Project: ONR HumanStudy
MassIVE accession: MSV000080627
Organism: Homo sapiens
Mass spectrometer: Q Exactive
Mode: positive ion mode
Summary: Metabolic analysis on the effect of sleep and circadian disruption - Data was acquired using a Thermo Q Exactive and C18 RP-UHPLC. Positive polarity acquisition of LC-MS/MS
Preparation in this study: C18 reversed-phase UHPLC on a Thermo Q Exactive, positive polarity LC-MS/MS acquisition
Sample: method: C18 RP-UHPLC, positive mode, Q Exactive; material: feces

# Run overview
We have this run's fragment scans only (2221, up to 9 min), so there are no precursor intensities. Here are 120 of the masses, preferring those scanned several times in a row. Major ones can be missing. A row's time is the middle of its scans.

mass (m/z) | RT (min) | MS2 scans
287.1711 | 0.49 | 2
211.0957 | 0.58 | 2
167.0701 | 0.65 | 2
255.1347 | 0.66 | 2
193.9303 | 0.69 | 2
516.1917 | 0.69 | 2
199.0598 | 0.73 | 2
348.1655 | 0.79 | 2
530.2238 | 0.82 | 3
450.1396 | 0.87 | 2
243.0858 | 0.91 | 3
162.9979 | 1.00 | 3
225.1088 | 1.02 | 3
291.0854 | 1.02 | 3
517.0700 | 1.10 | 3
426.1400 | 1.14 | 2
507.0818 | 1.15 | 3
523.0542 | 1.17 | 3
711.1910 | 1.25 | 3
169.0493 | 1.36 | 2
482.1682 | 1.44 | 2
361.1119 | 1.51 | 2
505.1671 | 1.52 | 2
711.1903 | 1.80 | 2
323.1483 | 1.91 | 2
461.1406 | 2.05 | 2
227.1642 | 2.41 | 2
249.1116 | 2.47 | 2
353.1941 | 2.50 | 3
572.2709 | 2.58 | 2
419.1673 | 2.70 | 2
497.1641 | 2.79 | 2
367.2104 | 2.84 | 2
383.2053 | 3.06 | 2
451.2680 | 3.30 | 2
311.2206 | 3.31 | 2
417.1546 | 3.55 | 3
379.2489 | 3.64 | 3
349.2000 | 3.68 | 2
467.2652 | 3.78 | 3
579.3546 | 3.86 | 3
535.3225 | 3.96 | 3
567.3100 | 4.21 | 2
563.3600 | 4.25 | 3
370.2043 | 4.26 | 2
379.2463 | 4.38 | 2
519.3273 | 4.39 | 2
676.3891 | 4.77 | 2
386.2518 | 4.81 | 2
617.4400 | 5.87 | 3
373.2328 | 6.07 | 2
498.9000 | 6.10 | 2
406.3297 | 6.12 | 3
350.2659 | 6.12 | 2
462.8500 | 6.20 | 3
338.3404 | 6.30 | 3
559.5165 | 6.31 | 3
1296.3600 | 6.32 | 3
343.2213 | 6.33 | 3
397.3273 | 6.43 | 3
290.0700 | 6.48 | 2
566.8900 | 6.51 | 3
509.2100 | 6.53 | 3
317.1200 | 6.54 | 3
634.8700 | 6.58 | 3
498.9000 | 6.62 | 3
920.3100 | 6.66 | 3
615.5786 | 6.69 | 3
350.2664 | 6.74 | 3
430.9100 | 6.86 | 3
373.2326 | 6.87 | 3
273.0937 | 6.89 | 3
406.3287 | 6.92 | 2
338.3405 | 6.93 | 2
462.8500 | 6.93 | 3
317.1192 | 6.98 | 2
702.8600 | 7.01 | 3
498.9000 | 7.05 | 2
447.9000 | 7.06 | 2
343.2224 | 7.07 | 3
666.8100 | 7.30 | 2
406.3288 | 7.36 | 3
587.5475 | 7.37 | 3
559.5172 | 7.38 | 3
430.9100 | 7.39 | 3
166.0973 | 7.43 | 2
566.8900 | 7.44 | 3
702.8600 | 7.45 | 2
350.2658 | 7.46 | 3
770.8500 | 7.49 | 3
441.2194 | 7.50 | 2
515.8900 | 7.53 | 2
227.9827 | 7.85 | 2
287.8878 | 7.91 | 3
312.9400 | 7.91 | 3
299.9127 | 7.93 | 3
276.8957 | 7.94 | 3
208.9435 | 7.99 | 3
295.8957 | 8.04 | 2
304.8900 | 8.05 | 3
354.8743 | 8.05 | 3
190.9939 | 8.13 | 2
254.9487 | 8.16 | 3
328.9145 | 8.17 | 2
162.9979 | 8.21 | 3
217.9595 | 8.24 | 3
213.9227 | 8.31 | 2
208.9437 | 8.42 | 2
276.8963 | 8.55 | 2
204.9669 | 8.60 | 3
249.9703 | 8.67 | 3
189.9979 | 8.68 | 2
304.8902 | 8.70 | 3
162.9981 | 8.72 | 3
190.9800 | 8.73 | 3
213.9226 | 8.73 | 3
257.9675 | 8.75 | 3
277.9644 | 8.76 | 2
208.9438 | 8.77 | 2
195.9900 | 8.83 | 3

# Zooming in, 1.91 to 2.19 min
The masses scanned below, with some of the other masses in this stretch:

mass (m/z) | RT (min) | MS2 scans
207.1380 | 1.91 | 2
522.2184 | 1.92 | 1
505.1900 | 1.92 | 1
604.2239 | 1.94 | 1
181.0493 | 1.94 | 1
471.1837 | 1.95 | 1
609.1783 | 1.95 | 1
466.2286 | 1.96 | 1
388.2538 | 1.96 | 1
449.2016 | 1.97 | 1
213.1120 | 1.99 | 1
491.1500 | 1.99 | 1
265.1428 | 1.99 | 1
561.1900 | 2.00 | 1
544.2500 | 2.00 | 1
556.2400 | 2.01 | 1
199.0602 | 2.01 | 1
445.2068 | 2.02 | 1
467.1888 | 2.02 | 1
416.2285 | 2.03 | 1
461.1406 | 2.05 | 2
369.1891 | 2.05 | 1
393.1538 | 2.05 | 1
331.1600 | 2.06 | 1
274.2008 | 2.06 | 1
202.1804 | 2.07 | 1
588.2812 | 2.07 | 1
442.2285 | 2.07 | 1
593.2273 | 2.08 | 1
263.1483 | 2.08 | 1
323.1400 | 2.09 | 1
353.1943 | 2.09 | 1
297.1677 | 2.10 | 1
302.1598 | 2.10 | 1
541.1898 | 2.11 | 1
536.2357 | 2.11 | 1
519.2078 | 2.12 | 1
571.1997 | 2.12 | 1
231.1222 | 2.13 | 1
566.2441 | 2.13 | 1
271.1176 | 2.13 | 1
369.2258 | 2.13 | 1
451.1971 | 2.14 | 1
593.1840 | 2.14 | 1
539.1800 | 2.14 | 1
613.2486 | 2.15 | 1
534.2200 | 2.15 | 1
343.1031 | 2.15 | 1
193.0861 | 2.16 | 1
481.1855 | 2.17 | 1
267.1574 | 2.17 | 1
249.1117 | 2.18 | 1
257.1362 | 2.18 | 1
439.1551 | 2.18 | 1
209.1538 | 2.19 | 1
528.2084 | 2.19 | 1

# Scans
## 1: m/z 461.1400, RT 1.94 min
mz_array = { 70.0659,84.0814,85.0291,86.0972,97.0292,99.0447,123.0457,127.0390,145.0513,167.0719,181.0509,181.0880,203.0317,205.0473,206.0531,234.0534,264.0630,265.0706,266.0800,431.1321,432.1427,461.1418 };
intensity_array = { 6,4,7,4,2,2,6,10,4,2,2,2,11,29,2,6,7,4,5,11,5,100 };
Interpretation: Neutral losses: CH2O to 431.1321. Low-mass fragments fit 86.0972 C5H12N+, 85.0291 C4H5O2+, 84.0814 C5H10N+, 70.0659 C4H8N+. Possible markers: 86.0972 (leucine or isoleucine immonium), 84.0814 (lysine or pipecolate immonium), 70.0659 (proline immonium). Ranked ion formulas (unconfirmed): C18H25N2O12+ 0.18. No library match.

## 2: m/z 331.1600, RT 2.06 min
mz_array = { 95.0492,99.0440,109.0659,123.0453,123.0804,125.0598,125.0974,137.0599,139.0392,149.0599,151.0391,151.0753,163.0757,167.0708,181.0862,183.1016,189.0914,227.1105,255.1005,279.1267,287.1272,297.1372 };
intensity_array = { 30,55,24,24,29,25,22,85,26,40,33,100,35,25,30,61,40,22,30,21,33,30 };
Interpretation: Low-mass fragments fit 125.0974 C8H13O+, 109.0659 C7H9O+. Formula: undetermined. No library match.

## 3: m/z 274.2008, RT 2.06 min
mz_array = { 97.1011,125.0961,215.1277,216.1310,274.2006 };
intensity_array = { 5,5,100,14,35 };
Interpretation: C14H28NO4+; most likely C14H28NO4 as [M]+. No structure assigned. Likely class: Organonitrogen compounds.
Structure candidates for C14H28NO4 [M]+, most likely first:
- 2-(8-carboxyoctanoyloxy)ethyl-trimethylazanium, C[N+](C)(C)CCOC(=O)CCCCCCCC(=O)O (in silico) (21%)
- not listed (79%)

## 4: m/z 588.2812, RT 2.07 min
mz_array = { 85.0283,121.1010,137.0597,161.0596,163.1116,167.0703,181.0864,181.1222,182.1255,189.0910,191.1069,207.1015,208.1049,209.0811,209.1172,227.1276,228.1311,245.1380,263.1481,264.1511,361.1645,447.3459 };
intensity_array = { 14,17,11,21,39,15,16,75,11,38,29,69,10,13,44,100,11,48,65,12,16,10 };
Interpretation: Best ion formula, uncertain: C24H46NO15+. A better scan would help confirm this.

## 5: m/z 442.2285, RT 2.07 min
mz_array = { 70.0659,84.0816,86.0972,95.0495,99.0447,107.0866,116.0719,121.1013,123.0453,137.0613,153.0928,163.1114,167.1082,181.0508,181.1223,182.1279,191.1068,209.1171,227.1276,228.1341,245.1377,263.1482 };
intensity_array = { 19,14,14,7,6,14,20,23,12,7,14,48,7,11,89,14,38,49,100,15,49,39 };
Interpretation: C18H36NO11+; most likely C18H32O11 as [M+NH4]+. No structure assigned.

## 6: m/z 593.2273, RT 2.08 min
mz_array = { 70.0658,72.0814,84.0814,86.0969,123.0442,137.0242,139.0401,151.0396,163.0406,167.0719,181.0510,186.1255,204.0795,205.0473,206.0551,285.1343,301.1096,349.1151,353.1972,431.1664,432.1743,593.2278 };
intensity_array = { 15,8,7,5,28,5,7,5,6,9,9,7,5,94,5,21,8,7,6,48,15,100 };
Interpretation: Low-mass fragments fit 86.0969 C5H12N+, 84.0814 C5H10N+, 72.0814 C4H10N+, 70.0658 C4H8N+. Possible markers: 70.0658 (proline immonium). Formula: undetermined. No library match.

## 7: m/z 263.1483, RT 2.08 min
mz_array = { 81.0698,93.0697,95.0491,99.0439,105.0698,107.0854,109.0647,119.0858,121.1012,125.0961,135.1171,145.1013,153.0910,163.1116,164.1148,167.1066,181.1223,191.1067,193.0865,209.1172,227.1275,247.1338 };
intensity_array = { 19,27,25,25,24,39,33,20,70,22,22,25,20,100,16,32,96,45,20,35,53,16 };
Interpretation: Neutral losses: 2 H2O to 227.1275, 3 H2O to 209.1172. Low-mass fragments fit 145.1013 C11H13+, 121.1012 C9H13+, 107.0854 C8H11+, 105.0698 C8H9+, 93.0697 C7H9+. Formula: undetermined. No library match.

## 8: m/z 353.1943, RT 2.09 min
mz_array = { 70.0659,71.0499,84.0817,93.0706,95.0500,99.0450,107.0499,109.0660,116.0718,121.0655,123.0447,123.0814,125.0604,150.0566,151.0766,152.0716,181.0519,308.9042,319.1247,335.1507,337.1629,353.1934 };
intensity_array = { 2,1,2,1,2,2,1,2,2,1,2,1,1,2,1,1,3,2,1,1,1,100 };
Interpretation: Low-mass fragments fit 116.0718 C5H10NO2+, 109.0660 C7H9O+, 99.0450 C5H7O2+, 84.0817 C5H10N+, 70.0659 C4H8N+. Possible markers: 84.0817 (lysine or pipecolate immonium), 70.0659 (proline immonium). Formula: undetermined. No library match.

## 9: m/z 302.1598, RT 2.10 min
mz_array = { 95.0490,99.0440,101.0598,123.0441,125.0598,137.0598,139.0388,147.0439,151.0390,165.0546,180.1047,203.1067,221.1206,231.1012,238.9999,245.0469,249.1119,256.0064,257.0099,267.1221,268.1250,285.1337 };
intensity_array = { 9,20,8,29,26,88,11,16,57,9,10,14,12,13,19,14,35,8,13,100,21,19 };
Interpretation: Assigned ions: 267.1221 C14H19O5+, 151.0390 C8H7O3+, 137.0598 C8H9O2+. C14H24NO6+; most likely C14H20O6 as [M+NH4]+. No structure assigned.

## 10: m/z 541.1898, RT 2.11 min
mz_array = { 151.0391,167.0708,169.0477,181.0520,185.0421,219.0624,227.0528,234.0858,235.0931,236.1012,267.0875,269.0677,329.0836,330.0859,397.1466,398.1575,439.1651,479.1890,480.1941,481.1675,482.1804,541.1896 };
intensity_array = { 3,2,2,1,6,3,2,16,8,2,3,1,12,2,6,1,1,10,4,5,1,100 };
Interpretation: Peaks explained: 479.1890 C22H32NaO10+, 267.0875 C13H15O6+, 235.0931 C11H16NaO4+, 219.0624 C10H12NaO4+, 185.0421 C6H10NaO5+, 151.0391 C8H7O3+. C23H34NaO13+; most likely C23H34O13 as [M+Na]+. No structure assigned. Likely class: Saccharolipids.
Structure candidates for C23H34O13 [M+Na]+, most likely first:
- COc1cc(CCCO)cc(OC)c1OC1OC(COC(=O)CC(C)(O)CC(=O)O)C(O)C(O)C1O (in silico) (21%)
- not listed (79%)

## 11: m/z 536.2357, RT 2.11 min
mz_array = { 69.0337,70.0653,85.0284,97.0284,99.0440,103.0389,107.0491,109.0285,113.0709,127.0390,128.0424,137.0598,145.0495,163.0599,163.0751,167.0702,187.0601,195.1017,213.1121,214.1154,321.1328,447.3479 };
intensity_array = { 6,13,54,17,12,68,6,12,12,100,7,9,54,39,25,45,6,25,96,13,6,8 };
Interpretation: Appears at about the same time as scan 10, and the two masses fit one molecule, C23H34O13, as [M+Na]+ there and [M+NH4]+ here. That would make the ion C23H38NO13+.

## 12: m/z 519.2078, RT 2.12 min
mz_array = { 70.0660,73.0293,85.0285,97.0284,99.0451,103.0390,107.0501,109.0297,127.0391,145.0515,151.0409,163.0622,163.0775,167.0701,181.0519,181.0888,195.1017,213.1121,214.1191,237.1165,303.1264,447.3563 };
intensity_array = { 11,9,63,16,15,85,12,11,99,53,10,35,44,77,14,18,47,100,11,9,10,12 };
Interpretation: Comes out with scan 10, and the two masses fit one molecule, C23H34O13, as [M+Na]+ there and [M+H]+ here. Without that clue: Neutral losses: C12H20O10 to 195.1017. Low-mass fragments fit 107.0501 C7H7O+, 103.0390 C4H7O3+, 99.0451 C5H7O2+, 85.0285 C4H5O2+, 70.0660 C4H8N+. Formula: undetermined. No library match.

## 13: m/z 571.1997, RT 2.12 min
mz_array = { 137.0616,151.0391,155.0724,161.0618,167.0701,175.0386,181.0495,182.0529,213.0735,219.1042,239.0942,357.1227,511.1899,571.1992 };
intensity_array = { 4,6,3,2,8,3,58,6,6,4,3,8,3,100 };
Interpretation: C26H35O14+; most likely C26H34O14 as [M+H]+. No structure assigned. A better scan would help confirm this.

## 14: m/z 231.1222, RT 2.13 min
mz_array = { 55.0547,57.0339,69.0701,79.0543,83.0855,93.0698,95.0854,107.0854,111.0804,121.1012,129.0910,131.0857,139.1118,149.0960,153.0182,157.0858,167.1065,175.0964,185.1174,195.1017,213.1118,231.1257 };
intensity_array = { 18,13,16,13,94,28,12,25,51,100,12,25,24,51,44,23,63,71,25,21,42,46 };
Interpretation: C11H19O5+; most likely C11H18O5 as [M+H]+. No structure assigned.
Structure candidates for C11H18O5 [M+H]+, most likely first:
- 8-(oxiran-2-ylmethoxy)-8-oxooctanoic acid, O=C(O)CCCCCCC(=O)OCC1CO1 (28%)
- not listed (72%)

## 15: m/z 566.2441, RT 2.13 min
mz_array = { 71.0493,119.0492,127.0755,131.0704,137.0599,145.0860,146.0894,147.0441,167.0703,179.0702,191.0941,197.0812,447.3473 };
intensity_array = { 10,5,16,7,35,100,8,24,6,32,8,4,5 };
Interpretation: Assigned ions: 179.0702 C10H11O3+, 145.0860 C7H13O3+, 137.0599 C8H9O2+. C24H40NO14+; most likely C24H36O14 as [M+NH4]+. No structure assigned.

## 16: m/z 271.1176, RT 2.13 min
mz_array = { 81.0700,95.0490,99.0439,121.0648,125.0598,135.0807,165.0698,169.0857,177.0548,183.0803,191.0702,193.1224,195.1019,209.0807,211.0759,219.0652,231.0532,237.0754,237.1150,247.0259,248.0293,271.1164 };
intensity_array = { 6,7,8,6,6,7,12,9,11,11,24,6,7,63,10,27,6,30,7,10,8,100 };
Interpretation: Best ion formula, uncertain: C11H20NaO6+. This ion alone may not settle the call.

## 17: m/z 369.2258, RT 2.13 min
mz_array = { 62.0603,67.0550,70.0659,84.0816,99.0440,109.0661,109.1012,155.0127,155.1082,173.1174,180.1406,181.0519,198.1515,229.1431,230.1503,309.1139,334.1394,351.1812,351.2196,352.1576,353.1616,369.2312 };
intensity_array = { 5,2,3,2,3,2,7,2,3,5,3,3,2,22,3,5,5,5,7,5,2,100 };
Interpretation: Low-mass fragments fit 109.1012 C8H13+, 84.0816 C5H10N+, 70.0659 C4H8N+, 67.0550 C5H7+, 62.0603 C2H8NO+. Formula: undetermined. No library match.

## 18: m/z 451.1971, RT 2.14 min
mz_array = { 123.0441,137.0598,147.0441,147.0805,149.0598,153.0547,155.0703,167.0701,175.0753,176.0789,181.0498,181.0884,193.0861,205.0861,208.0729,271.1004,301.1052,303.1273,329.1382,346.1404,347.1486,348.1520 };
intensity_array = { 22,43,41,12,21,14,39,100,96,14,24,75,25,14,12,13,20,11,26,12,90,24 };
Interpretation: C23H31O9+; most likely C23H30O9 as [M+H]+. No structure assigned.

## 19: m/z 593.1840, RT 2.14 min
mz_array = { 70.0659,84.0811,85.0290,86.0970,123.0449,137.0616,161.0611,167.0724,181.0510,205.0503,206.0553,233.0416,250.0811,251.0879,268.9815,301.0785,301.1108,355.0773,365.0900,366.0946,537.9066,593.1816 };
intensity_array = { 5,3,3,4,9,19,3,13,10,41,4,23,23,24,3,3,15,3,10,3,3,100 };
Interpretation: Appears at about the same time as scan 13, and the two masses fit one molecule, C26H34O14, as [M+H]+ there and [M+Na]+ here. Going by this scan only: Low-mass fragments fit 86.0970 C5H12N+, 85.0290 C4H5O2+, 84.0811 C5H10N+, 70.0659 C4H8N+. Formula: undetermined. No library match.

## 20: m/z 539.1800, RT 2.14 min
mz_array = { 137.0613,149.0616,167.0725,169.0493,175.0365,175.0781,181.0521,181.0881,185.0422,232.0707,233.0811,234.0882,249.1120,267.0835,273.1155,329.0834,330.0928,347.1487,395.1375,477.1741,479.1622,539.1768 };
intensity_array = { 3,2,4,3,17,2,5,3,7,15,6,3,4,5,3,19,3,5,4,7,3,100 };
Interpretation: Neutral losses: C2H4O2 to 479.1622. Best ion formula, uncertain: C25H31O13+. A better scan would help confirm this.

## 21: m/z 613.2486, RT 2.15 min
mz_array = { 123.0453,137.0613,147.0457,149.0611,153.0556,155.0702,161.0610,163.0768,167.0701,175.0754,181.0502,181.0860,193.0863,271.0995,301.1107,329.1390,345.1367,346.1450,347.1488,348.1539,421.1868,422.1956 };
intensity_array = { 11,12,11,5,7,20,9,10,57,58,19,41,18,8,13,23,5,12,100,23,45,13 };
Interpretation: Assigned ions: 421.1868 C22H29O8+, 347.1488 C19H23O6+, 329.1390 C19H21O5+, 181.0860 C10H13O3+, 175.0754 C11H11O2+, 167.0701 C9H11O3+. C29H41O14+; most likely C29H40O14 as [M+H]+. No structure assigned. Likely class: 2-arylbenzofuran flavonoids.

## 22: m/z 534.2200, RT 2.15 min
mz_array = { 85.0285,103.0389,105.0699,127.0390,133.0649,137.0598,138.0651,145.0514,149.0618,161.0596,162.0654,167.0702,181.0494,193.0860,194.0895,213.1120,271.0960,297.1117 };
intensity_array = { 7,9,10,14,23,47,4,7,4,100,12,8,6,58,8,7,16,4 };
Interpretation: Tentatively COc1cc(C=CCOC(=O)CC(C)(O)CC(=O)O)cc(OC)c1OC1OC(CO)C(O)C(O)C1O or a related isomer (C23H32O13, [M+NH4]+).

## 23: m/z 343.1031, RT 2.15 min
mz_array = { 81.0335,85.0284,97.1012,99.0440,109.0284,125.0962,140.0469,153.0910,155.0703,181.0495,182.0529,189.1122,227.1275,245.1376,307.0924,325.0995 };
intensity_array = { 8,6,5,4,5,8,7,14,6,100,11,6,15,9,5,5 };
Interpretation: Neutral losses: C6H10O5 to 181.0495. Fragments: 227.1275 C12H19O4+, 181.0495 C9H9O4+. Best ion formula, uncertain: C15H19O9+.

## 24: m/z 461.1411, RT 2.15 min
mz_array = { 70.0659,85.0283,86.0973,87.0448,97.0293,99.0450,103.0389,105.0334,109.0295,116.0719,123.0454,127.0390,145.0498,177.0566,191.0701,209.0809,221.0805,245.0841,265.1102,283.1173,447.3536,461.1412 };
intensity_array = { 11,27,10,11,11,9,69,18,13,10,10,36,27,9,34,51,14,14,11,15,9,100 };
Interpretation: Low-mass fragments fit 109.0295 C6H5O2+, 103.0389 C4H7O3+, 87.0448 C4H7O2+, 85.0283 C4H5O2+, 70.0659 C4H8N+. Possible markers: 70.0659 (proline immonium). Ranked ion formulas (unconfirmed): C18H25N2O12+ 0.12. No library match.

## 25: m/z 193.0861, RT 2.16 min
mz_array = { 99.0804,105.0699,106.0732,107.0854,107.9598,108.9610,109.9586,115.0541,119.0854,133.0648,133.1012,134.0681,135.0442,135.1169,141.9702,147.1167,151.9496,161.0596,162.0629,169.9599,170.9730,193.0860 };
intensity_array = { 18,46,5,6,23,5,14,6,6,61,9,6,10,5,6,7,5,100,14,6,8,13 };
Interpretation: Ion formula C11H13O3+; adduct and structure open.

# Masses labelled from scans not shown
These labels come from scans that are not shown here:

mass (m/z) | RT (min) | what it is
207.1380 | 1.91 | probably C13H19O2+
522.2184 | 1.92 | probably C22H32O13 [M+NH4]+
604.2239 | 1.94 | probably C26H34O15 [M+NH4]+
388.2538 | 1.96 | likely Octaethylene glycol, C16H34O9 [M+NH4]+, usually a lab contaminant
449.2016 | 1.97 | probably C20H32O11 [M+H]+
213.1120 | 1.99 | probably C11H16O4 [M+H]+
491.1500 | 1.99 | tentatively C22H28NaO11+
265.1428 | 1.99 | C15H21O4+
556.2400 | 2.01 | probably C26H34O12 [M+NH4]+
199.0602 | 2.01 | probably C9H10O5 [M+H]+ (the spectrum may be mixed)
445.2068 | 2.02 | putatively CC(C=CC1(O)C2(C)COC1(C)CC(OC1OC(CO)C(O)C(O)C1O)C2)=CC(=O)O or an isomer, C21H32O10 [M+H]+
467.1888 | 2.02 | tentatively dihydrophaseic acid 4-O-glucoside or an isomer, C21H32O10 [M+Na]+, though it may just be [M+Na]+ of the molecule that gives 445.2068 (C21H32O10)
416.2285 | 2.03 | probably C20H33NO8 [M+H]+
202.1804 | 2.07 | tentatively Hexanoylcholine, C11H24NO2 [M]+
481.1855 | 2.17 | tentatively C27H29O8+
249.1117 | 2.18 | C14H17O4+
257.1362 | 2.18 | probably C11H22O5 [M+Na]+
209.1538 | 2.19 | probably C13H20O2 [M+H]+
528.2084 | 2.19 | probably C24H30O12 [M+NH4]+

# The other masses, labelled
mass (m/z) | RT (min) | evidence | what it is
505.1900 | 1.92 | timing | probably [M+H]+ of the molecule that gives 522.2184 (C22H32O13)
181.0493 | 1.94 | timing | probably [M+H-H2O]+ of the molecule that gives 199.0602 (C9H10O5)
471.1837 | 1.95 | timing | probably [M+Na]+ of the molecule that gives 449.2016 (C20H32O11)
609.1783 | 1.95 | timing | probably [M+Na]+ of the molecule that gives 604.2239 (C26H34O15)
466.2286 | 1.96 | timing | probably [M+NH4]+ of the molecule that gives 449.2016 (C20H32O11)
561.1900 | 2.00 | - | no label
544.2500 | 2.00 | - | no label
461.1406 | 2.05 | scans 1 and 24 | no label
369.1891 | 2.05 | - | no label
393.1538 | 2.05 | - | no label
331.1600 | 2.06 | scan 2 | no label
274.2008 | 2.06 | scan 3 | probably C14H28NO4 [M]+
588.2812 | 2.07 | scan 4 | tentatively C24H46NO15+
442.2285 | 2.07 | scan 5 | probably C18H32O11 [M+NH4]+
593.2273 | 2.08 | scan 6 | no label
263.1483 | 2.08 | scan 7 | no label
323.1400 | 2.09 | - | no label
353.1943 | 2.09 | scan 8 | no label
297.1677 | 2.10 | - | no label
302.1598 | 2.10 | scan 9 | probably C14H20O6 [M+NH4]+
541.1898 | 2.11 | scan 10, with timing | probably [M+Na]+ of the molecule that gives 536.2357 (C23H34O13)
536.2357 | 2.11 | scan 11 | probably C23H34O13 [M+NH4]+
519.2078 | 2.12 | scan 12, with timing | probably [M+H]+ of the molecule that gives 536.2357 (C23H34O13)
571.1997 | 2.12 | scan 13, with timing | probably C26H34O14 [M+H]+, though it may just be [M+Na]+ of the molecule that gives 566.2441 (C24H36O14)
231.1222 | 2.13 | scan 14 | probably C11H18O5 [M+H]+
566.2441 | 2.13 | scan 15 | probably C24H36O14 [M+NH4]+
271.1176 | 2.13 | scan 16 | tentatively C11H20NaO6+
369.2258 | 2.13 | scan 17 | no label
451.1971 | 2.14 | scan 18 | probably C23H30O9 [M+H]+
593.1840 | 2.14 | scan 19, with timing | probably [M+2Na-H]+ of the molecule that gives 566.2441 (C24H36O14)
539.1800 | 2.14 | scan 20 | tentatively C25H31O13+
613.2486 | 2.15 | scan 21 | probably C29H40O14 [M+H]+
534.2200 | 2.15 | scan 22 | tentatively COc1cc(C=CCOC(=O)CC(C)(O)CC(=O)O)cc(OC)c1OC1OC(CO)C(O)C(O)C1O or an isomer, C23H32O13 [M+NH4]+
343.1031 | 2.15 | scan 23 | tentatively C15H19O9+
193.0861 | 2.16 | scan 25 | C11H13O3+
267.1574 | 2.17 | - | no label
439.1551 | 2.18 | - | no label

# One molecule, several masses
- At 1.92 min, 2 masses probably come from one molecule, C22H32O13: 522.2184 [M+NH4]+ and 505.1900 [M+H]+.
- At 1.94 min, 2 masses probably come from one molecule, C26H34O15: 604.2239 [M+NH4]+ and 609.1783 [M+Na]+.
- At 1.97 min, 3 masses probably come from one molecule, C20H32O11: 449.2016 [M+H]+, 471.1837 [M+Na]+ and 466.2286 [M+NH4]+.
- At 2.01 min, 2 masses probably come from one molecule, C9H10O5: 199.0602 [M+H]+ and 181.0493 [M+H-H2O]+.
- At 2.11 min, 3 masses probably come from one molecule, C23H34O13: 536.2357 [M+NH4]+, 519.2078 [M+H]+ and 541.1898 [M+Na]+.
- At 2.13 min, 2 masses probably come from one molecule, C24H36O14: 566.2441 [M+NH4]+ and 593.1840 [M+2Na-H]+.